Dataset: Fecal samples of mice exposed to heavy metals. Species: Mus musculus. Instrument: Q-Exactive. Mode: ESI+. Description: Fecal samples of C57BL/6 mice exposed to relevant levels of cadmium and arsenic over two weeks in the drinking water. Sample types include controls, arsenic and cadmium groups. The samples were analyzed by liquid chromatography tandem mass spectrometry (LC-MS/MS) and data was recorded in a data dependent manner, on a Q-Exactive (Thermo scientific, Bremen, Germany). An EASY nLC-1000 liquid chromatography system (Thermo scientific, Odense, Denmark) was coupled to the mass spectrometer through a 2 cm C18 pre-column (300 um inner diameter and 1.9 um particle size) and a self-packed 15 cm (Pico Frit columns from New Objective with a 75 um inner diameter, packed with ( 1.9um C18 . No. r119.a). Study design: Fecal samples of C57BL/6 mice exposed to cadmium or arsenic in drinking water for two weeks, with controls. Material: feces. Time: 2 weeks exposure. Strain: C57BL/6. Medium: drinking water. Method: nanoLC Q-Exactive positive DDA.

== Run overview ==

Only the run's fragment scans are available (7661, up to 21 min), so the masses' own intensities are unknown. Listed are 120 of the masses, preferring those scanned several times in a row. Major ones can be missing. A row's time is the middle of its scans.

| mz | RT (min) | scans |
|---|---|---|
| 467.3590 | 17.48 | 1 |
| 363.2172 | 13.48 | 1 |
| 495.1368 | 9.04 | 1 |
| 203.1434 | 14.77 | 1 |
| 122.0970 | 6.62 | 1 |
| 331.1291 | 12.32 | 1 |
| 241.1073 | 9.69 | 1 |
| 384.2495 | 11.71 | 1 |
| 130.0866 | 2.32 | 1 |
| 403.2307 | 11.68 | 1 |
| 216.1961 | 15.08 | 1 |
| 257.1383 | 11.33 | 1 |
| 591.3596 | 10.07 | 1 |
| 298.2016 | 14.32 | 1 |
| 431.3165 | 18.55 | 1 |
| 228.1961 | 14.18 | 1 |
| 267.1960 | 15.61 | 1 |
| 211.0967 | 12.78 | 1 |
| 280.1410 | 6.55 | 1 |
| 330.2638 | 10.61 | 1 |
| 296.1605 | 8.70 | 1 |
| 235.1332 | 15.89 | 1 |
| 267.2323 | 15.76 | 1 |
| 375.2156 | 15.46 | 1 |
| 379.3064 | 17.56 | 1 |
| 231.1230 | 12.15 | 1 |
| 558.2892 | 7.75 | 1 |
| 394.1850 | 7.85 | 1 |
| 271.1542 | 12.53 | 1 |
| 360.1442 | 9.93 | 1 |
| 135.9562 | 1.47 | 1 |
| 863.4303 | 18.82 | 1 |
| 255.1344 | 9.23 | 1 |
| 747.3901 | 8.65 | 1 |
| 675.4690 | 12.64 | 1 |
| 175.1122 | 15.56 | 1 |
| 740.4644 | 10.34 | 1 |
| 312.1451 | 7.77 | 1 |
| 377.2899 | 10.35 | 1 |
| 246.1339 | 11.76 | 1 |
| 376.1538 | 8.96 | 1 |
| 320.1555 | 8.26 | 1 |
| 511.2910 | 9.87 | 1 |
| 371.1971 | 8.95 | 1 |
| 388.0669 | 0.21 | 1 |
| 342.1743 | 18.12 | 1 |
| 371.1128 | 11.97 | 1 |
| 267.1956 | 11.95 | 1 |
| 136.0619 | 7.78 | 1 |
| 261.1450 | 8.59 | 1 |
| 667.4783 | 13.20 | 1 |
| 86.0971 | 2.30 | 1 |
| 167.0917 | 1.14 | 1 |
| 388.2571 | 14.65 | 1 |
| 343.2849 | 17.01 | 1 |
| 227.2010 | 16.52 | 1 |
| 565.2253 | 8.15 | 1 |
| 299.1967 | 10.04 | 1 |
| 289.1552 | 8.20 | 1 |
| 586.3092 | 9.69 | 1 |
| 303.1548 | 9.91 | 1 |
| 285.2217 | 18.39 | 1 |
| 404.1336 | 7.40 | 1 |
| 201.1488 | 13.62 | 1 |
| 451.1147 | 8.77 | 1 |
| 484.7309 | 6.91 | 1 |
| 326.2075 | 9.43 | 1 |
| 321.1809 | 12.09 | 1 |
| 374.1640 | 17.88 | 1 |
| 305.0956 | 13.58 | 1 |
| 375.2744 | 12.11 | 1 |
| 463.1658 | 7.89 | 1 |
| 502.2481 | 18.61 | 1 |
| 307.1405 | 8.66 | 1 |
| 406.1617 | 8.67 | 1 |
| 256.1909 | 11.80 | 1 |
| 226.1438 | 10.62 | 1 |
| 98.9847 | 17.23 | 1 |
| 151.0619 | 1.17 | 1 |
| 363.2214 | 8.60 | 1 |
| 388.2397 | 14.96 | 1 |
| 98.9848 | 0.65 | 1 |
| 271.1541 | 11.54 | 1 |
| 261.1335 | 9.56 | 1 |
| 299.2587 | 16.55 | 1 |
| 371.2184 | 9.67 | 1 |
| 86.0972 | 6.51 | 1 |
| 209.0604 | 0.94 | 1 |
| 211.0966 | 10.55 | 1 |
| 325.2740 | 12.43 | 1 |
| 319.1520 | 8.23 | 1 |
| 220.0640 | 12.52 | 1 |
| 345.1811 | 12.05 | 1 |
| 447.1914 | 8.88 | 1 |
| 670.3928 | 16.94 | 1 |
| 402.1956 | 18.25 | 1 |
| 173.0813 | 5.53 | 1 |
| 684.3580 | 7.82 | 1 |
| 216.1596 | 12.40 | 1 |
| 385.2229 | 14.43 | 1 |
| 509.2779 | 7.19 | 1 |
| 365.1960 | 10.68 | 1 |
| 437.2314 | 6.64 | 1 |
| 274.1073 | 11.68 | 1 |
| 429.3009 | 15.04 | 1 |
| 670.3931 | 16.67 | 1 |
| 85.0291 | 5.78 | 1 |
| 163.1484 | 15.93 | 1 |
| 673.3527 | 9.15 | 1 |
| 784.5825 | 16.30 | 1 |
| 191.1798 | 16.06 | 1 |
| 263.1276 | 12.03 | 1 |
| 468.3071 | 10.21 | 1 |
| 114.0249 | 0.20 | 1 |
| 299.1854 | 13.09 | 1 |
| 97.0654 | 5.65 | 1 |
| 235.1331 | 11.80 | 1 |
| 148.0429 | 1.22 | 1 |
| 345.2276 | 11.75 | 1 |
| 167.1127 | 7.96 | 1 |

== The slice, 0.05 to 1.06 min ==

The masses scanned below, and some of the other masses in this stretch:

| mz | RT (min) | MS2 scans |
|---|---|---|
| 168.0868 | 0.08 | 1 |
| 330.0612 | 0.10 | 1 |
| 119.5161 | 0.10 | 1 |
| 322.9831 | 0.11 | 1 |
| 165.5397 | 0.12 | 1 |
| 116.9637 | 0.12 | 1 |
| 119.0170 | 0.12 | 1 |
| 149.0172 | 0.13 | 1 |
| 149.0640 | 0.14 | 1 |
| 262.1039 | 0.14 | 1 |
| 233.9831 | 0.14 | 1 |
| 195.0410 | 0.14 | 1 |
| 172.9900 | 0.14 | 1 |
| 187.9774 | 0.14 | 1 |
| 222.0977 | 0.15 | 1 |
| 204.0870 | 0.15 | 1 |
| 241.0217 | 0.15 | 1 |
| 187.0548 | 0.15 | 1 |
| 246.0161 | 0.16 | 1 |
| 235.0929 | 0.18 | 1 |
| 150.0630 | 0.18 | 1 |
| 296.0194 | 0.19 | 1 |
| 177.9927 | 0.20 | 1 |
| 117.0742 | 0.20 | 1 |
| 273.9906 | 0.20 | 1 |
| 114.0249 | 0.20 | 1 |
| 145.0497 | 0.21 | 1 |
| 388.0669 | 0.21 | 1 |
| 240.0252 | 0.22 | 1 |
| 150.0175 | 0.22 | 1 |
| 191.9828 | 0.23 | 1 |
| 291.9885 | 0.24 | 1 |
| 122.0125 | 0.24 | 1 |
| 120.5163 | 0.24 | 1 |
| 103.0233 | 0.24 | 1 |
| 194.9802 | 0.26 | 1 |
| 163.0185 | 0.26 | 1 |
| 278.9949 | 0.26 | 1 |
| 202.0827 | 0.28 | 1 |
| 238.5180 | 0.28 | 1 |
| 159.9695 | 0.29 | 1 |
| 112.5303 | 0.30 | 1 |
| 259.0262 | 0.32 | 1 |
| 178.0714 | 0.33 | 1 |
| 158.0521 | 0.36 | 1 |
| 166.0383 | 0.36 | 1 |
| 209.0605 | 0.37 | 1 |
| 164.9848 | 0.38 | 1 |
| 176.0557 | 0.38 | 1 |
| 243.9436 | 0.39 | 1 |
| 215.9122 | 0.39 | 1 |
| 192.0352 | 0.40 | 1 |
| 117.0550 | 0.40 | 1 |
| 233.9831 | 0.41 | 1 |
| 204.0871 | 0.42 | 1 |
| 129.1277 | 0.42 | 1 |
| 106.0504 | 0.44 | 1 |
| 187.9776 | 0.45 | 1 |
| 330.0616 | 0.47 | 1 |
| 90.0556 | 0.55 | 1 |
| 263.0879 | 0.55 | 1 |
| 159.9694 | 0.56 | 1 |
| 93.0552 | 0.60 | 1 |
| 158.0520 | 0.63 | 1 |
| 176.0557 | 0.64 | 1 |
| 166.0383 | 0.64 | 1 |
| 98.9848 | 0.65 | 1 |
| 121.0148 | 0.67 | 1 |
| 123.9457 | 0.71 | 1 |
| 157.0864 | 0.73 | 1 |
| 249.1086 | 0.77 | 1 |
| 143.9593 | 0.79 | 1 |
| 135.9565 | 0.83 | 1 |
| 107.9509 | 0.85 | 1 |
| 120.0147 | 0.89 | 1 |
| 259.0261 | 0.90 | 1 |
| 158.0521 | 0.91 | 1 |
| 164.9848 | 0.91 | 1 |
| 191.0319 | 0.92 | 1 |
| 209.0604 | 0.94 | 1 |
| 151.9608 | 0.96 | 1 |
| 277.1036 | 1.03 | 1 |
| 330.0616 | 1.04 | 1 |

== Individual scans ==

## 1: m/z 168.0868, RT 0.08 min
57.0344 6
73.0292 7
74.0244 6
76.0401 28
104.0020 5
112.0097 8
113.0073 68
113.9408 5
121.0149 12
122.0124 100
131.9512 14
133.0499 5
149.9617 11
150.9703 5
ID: By mass alone: 76.0401 C2H6NO2+.

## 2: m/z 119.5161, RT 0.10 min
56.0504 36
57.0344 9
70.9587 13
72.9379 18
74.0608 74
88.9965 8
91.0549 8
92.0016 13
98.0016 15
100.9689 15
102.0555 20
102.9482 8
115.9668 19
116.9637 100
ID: Not annotated.

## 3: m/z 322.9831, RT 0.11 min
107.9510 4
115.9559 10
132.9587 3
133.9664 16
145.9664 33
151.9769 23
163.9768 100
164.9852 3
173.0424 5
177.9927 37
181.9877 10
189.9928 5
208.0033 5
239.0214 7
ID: Likely inorganic or metal-containing ion.

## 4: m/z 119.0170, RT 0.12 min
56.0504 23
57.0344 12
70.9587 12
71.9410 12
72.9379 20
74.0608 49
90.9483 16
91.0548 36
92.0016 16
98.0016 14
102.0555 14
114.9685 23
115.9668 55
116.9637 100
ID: By mass alone: 57.0344 C3H5O+.

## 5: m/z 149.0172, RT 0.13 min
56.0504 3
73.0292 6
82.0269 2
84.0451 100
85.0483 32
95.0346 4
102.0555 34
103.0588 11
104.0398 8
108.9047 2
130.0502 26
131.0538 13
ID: No annotation.

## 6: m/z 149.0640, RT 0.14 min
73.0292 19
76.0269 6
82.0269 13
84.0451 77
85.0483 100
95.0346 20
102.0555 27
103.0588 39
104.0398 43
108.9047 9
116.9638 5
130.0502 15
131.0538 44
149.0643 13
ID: Composition C5H10NO4+; not identified further. The selected precursor is its M+1 isotope peak.

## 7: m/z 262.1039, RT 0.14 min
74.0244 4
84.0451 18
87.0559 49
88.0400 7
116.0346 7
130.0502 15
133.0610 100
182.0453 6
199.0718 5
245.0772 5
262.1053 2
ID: [M+H]+ of C9H15N3O6, probably gamma-Glutamylasparagine, NC(=O)CC(NC(=O)CCC(N)C(=O)O)C(=O)O. Likely class: Carboxylic acids and derivatives.
Chance of each structure for C9H15N3O6 [M+H]+: gamma-Glutamylasparagine, NC(=O)CC(NC(=O)CCC(N)C(=O)O)C(=O)O 72%; glu-asn, NC(=O)CC(NC(=O)C(N)CCC(=O)O)C(=O)O 3%; other 25%
Annotated peaks: 74.0244: C2H4NO2+ (C7H12N2O4 lost); 84.0451: C4H6NO+ (C5H10N2O5 lost); 87.0559: C3H7N2O+ (C6H9NO5 lost); 88.0400: C3H6NO2+ (C6H10N2O4 lost); 116.0346: C4H6NO3+ (C5H10N2O3 lost); 130.0502: C5H8NO3+ (C4H8N2O3 lost); 133.0610: C4H9N2O3+ (C5H7NO3 lost); 182.0453: C8H8NO4+; 199.0718: C8H11N2O4+ (CH5NO2 lost); 245.0772: C9H13N2O6+ (NH3 lost); 262.1053: precursor

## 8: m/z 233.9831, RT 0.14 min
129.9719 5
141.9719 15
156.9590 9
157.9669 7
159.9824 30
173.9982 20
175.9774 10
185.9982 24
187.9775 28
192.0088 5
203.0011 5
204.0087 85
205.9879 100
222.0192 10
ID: Likely inorganic or metal-containing ion.

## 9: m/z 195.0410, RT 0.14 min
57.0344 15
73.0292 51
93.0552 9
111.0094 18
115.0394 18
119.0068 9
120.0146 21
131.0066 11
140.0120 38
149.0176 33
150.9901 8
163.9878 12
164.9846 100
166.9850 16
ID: By mass alone: 115.0394 C5H7O3+, 93.0552 C3H9O3+, 73.0292 C3H5O2+, 57.0344 C3H5O+.

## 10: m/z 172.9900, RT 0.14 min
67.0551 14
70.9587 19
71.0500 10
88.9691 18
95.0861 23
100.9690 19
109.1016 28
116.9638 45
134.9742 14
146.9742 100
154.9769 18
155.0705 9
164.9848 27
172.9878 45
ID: Reads as iron adduct ion (FeC5H9O3+).

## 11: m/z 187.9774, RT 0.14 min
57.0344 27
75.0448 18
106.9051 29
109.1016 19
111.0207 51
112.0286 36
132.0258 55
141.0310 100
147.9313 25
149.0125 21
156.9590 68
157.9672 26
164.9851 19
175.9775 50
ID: Precursor loses CH2O to 157.9672.

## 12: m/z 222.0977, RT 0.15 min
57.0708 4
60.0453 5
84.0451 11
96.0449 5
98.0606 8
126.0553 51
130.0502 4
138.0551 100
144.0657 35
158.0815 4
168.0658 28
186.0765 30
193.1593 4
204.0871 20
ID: [M+H]+ of N-acetylglucosamine (C8H15NO6); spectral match. C1(O)OC(CO)C(O)C(O)C1NC(C)=O Ambiguous: N-Acetyl-D-Mannosamine (CC(O)=NC(C=O)C(O)C(O)C(O)CO) fits too. Compound class: Organic oxygen compounds / Organooxygen compounds.
Annotated peaks: 60.0453: C2H6NO+ (C6H10O5 lost); 84.0451: C4H6NO+ (C4H10O5 lost); 96.0449: C5H6NO+; 98.0606: C5H8NO+ (C3H8O5 lost); 126.0553: C6H8NO2+; 138.0551: C7H8NO2+; 144.0657: C6H10NO3+ (C2H6O3 lost); 168.0658: C8H10NO3+ (3 H2O lost); 186.0765: C8H12NO4+ (2 H2O lost); 204.0871: C8H14NO5+ (H2O lost)

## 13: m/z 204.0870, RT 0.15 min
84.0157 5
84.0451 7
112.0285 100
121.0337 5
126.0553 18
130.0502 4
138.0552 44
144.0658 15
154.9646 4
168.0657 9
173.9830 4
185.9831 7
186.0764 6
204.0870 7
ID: Elutes with scan 12, and the two masses fit one molecule, C8H15NO6, as [M+H]+ there and [M+H-H2O]+ here. That would make the ion C8H14NO5+.

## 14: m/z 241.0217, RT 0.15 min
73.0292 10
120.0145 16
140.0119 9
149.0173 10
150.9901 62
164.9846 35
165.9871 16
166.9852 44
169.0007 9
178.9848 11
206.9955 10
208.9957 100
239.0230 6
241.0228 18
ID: Precursor loses CH4O to 208.9957. By mass alone: 73.0292 C3H5O2+.

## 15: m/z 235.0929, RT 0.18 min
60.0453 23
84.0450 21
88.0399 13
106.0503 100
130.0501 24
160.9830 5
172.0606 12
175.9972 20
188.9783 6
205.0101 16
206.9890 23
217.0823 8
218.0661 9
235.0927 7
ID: [M+H]+ of C8H14N2O6, probably NC(CCC(=O)NC(CO)C(=O)O)C(=O)O. Likely class: Carboxylic acids and derivatives.
Chance of each structure for C8H14N2O6 [M+H]+: NC(CCC(=O)NC(CO)C(=O)O)C(=O)O 70%; other 30%
Annotated peaks: 60.0453: C2H6NO+ (C6H9NO5 lost); 84.0450: C4H6NO+ (C4H9NO5 lost); 88.0399: C3H6NO2+ (C5H9NO4 lost); 106.0503: C3H8NO3+ (C5H7NO3 lost); 130.0501: C5H8NO3+ (C3H7NO3 lost); 172.0606: C7H10NO4+ (CH5NO2 lost); 217.0823: C8H13N2O5+ (H2O lost); 218.0661: C8H12NO6+ (NH3 lost); 235.0927: precursor

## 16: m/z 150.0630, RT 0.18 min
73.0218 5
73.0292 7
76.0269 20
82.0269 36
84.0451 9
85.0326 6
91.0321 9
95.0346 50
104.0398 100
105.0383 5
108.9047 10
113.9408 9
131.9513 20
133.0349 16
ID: By mass alone: 84.0451 C4H6NO+, 73.0292 C3H5O2+.

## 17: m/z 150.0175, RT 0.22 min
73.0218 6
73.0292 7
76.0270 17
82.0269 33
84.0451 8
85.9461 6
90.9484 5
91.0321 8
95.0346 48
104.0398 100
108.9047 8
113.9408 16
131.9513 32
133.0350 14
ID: By mass alone: 73.0292 C3H5O2+.

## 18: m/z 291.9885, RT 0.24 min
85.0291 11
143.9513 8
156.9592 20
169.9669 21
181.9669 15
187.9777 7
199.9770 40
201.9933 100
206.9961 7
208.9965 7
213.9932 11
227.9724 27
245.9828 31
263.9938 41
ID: Likely inorganic or metal-containing ion.

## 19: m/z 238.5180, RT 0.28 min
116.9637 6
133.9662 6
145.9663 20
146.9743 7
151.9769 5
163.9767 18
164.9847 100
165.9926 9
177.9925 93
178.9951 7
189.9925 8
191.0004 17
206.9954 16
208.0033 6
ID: Likely inorganic or metal-containing ion.

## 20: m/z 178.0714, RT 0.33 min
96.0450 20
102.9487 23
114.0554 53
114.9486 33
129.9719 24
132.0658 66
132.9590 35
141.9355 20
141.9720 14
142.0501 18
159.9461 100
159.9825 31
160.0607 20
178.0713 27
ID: Ion C6H12NO5+, likely [M+H]+ of C6H11NO5; structure open.

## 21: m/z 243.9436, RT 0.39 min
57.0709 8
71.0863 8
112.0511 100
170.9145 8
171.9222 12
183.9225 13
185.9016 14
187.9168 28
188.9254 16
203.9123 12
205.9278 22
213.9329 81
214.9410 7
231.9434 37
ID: Likely inorganic or metal-containing ion.

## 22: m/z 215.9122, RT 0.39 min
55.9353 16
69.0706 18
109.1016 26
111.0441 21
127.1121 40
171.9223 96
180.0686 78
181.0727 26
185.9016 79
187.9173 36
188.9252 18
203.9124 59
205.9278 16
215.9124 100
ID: Reads as iron adduct ion (FeC2H5O6Cl+).

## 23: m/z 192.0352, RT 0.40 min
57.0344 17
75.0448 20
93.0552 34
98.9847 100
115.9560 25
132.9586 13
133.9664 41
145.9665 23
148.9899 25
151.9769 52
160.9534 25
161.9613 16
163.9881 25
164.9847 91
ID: Likely inorganic or metal-containing ion.

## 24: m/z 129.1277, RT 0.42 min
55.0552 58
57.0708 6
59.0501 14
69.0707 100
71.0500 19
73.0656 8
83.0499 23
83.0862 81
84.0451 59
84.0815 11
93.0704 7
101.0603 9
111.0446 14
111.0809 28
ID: Precursor loses C2H6O to 83.0862. By mass alone: 84.0815 C5H10N+, 83.0862 C6H11+, 73.0656 C4H9O+, 71.0500 C4H7O+, 69.0707 C5H9+, 59.0501 C3H7O+, 57.0708 C4H9+, 55.0552 C4H7+.

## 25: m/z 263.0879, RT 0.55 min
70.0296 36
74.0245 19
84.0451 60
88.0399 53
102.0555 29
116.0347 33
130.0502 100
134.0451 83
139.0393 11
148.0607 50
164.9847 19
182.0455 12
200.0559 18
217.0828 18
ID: Tentatively Glutamylaspartate, NC(CCC(=O)NC(CC(=O)O)C(=O)O)C(=O)O (C9H14N2O7, [M+H]+). Likely class: Carboxylic acids and derivatives.
Chance of each structure for C9H14N2O7 [M+H]+: Glutamylaspartate, NC(CCC(=O)NC(CC(=O)O)C(=O)O)C(=O)O 64%; other 36%
Annotated peaks: 70.0296: C3H4NO+ (C6H11NO6 lost); 74.0245: C2H4NO2+ (C7H11NO5 lost); 84.0451: C4H6NO+ (C5H9NO6 lost); 88.0399: C3H6NO2+ (C6H9NO5 lost); 102.0555: C4H8NO2+ (C5H7NO5 lost); 116.0347: C4H6NO3+ (C5H9NO4 lost); 130.0502: C5H8NO3+ (C4H7NO4 lost); 134.0451: C4H8NO4+ (C5H7NO3 lost); 139.0393: C7H7O3+ (C2H8N2O4 lost); 148.0607: C5H10NO4+ (C4H5NO3 lost); 182.0455: C8H8NO4+; 200.0559: C8H10NO5+ (CH5NO2 lost); 217.0828: C8H13N2O5+ (CH2O2 lost)

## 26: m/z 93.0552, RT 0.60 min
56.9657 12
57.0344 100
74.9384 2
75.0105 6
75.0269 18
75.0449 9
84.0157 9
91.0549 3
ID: Tentative composition C3H9O3+. The call may need more than this one scan.
Chance of each structure for C3H8O3 [M+H]+: Glycerol, OCC(O)CO 19%; propane-1,1,2-triol, CC(O)C(O)O 4%; other 77%
Annotated peaks: 57.0344: C3H5O+ (2 H2O lost); 75.0449: C3H7O2+ (H2O lost)

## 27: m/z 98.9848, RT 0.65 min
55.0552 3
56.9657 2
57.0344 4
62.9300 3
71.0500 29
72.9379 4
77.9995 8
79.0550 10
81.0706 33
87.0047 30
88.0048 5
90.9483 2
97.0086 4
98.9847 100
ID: Not annotated.

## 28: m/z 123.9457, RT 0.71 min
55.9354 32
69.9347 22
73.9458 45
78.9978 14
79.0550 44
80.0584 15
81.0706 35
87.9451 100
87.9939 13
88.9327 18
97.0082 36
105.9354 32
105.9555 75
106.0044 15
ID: Reads as nickel adduct ion (NiC4H2O+).

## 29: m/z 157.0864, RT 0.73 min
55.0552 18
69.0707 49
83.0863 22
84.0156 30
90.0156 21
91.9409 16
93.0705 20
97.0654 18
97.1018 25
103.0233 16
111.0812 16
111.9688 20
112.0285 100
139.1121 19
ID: Ion C8H13O3+, likely [M+H]+ of C8H12O3; structure open. Much of the strong signal is not assigned to this ion.

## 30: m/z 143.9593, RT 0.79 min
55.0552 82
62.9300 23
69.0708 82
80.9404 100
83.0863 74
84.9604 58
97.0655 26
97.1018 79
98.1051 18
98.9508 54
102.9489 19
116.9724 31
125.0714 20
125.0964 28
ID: Not annotated.

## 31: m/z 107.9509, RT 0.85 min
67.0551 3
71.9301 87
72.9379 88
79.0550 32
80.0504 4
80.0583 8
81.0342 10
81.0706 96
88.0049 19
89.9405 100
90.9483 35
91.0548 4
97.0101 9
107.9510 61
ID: Reads as iron adduct ion (FeH4O3+).

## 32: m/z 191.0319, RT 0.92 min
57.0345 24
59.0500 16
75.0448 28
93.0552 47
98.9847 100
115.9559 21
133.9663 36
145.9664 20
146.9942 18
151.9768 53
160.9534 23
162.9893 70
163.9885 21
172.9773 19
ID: Likely inorganic or metal-containing ion.

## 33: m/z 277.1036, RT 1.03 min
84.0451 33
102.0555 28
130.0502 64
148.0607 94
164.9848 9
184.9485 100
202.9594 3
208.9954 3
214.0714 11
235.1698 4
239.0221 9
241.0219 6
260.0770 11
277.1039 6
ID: Composition C10H17N2O7+; not identified further. Likely class: Carboxylic acids and derivatives.
Annotated peaks: 84.0451: C4H6NO+ (C6H11NO6 lost); 102.0555: C4H8NO2+ (C6H9NO5 lost); 130.0502: C5H8NO3+ (C5H9NO4 lost); 148.0607: C5H10NO4+ (C5H7NO3 lost); 214.0714: C9H12NO5+ (CH5NO2 lost); 260.0770: C10H14NO7+ (NH3 lost); 277.1039: precursor

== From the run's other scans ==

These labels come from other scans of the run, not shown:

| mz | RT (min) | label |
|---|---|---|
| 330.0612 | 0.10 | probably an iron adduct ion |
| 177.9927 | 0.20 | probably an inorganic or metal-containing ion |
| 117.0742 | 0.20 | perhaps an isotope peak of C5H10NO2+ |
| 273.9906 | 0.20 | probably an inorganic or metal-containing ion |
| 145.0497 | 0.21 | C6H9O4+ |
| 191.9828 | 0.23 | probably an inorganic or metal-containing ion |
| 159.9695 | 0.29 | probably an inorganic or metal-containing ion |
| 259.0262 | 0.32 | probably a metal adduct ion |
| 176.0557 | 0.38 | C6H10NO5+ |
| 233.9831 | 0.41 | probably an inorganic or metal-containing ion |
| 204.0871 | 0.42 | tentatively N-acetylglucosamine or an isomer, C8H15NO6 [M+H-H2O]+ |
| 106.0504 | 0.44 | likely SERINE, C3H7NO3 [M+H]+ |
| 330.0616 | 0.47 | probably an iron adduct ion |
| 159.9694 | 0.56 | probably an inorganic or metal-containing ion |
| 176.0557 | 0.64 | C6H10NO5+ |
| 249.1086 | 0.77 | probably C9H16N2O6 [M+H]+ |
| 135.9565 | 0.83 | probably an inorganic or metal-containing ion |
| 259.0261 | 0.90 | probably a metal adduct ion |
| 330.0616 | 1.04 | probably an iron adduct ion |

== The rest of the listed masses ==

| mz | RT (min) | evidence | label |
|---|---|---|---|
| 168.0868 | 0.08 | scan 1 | unknown |
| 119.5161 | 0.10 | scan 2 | unknown |
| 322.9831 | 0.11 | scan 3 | probably an inorganic or metal-containing ion |
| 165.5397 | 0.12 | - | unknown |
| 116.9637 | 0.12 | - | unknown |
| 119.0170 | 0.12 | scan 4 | unknown |
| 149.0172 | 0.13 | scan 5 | unknown |
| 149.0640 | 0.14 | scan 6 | perhaps an isotope peak of C5H10NO4+ |
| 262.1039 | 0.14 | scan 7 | likely gamma-Glutamylasparagine, C9H15N3O6 [M+H]+ |
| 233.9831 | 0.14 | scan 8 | probably an inorganic or metal-containing ion |
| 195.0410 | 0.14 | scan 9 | unknown |
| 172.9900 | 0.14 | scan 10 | probably an iron adduct ion |
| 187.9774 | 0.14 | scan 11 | unknown |
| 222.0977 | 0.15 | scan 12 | putatively N-acetylglucosamine or an isomer, C8H15NO6 [M+H]+ |
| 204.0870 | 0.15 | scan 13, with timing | probably [M+H-H2O]+ of the molecule that gives 222.0977 (putatively N-acetylglucosamine or an isomer) |
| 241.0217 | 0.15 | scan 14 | unknown |
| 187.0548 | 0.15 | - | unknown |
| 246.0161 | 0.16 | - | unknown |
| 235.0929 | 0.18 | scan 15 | likely NC(CCC(=O)NC(CO)C(=O)O)C(=O)O, C8H14N2O6 [M+H]+ |
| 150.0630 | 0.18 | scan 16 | unknown |
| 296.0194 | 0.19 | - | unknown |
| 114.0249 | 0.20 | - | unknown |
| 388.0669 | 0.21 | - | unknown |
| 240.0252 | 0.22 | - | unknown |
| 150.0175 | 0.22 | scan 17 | unknown |
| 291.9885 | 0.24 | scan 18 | probably an inorganic or metal-containing ion |
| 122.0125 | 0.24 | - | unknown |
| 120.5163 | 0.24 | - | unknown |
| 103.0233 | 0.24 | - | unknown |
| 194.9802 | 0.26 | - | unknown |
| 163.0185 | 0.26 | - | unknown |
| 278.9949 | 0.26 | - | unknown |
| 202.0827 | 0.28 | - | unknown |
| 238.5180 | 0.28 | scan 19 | probably an inorganic or metal-containing ion |
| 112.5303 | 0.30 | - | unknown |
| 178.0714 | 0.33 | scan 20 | probably C6H11NO5 [M+H]+ |
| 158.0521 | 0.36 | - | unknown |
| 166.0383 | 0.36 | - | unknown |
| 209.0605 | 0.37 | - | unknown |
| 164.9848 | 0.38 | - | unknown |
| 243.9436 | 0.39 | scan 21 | probably an inorganic or metal-containing ion |
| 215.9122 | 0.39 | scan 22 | probably an iron adduct ion |
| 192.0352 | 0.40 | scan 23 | probably an inorganic or metal-containing ion |
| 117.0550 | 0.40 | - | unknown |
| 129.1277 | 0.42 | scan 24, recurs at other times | unknown (perhaps background, or a peak's tail) |
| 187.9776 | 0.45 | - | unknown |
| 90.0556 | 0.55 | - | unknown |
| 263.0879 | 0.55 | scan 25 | tentatively Glutamylaspartate, C9H14N2O7 [M+H]+ |
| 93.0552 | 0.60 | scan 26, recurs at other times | tentatively C3H9O3+ (perhaps background, or a peak's tail) |
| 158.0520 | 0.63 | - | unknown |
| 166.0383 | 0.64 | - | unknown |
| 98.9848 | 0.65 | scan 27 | unknown |
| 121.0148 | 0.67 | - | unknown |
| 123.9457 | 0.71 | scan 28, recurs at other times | probably a nickel adduct ion (perhaps background, or a peak's tail) |
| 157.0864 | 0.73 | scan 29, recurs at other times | probably C8H12O3 [M+H]+ (the spectrum may be mixed) (perhaps background, or a peak's tail) |
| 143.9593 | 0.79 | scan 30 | unknown |
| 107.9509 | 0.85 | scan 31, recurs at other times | probably an iron adduct ion (perhaps background, or a peak's tail) |
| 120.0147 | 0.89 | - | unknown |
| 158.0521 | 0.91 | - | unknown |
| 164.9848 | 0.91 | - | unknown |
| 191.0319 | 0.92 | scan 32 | probably an inorganic or metal-containing ion |
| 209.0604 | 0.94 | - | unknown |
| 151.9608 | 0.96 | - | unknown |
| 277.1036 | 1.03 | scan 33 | C10H17N2O7+ |

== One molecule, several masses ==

- At 0.15 min, 2 masses probably come from one molecule, putatively N-acetylglucosamine or an isomer (C8H15NO6): 222.0977 [M+H]+ and 204.0870 [M+H-H2O]+.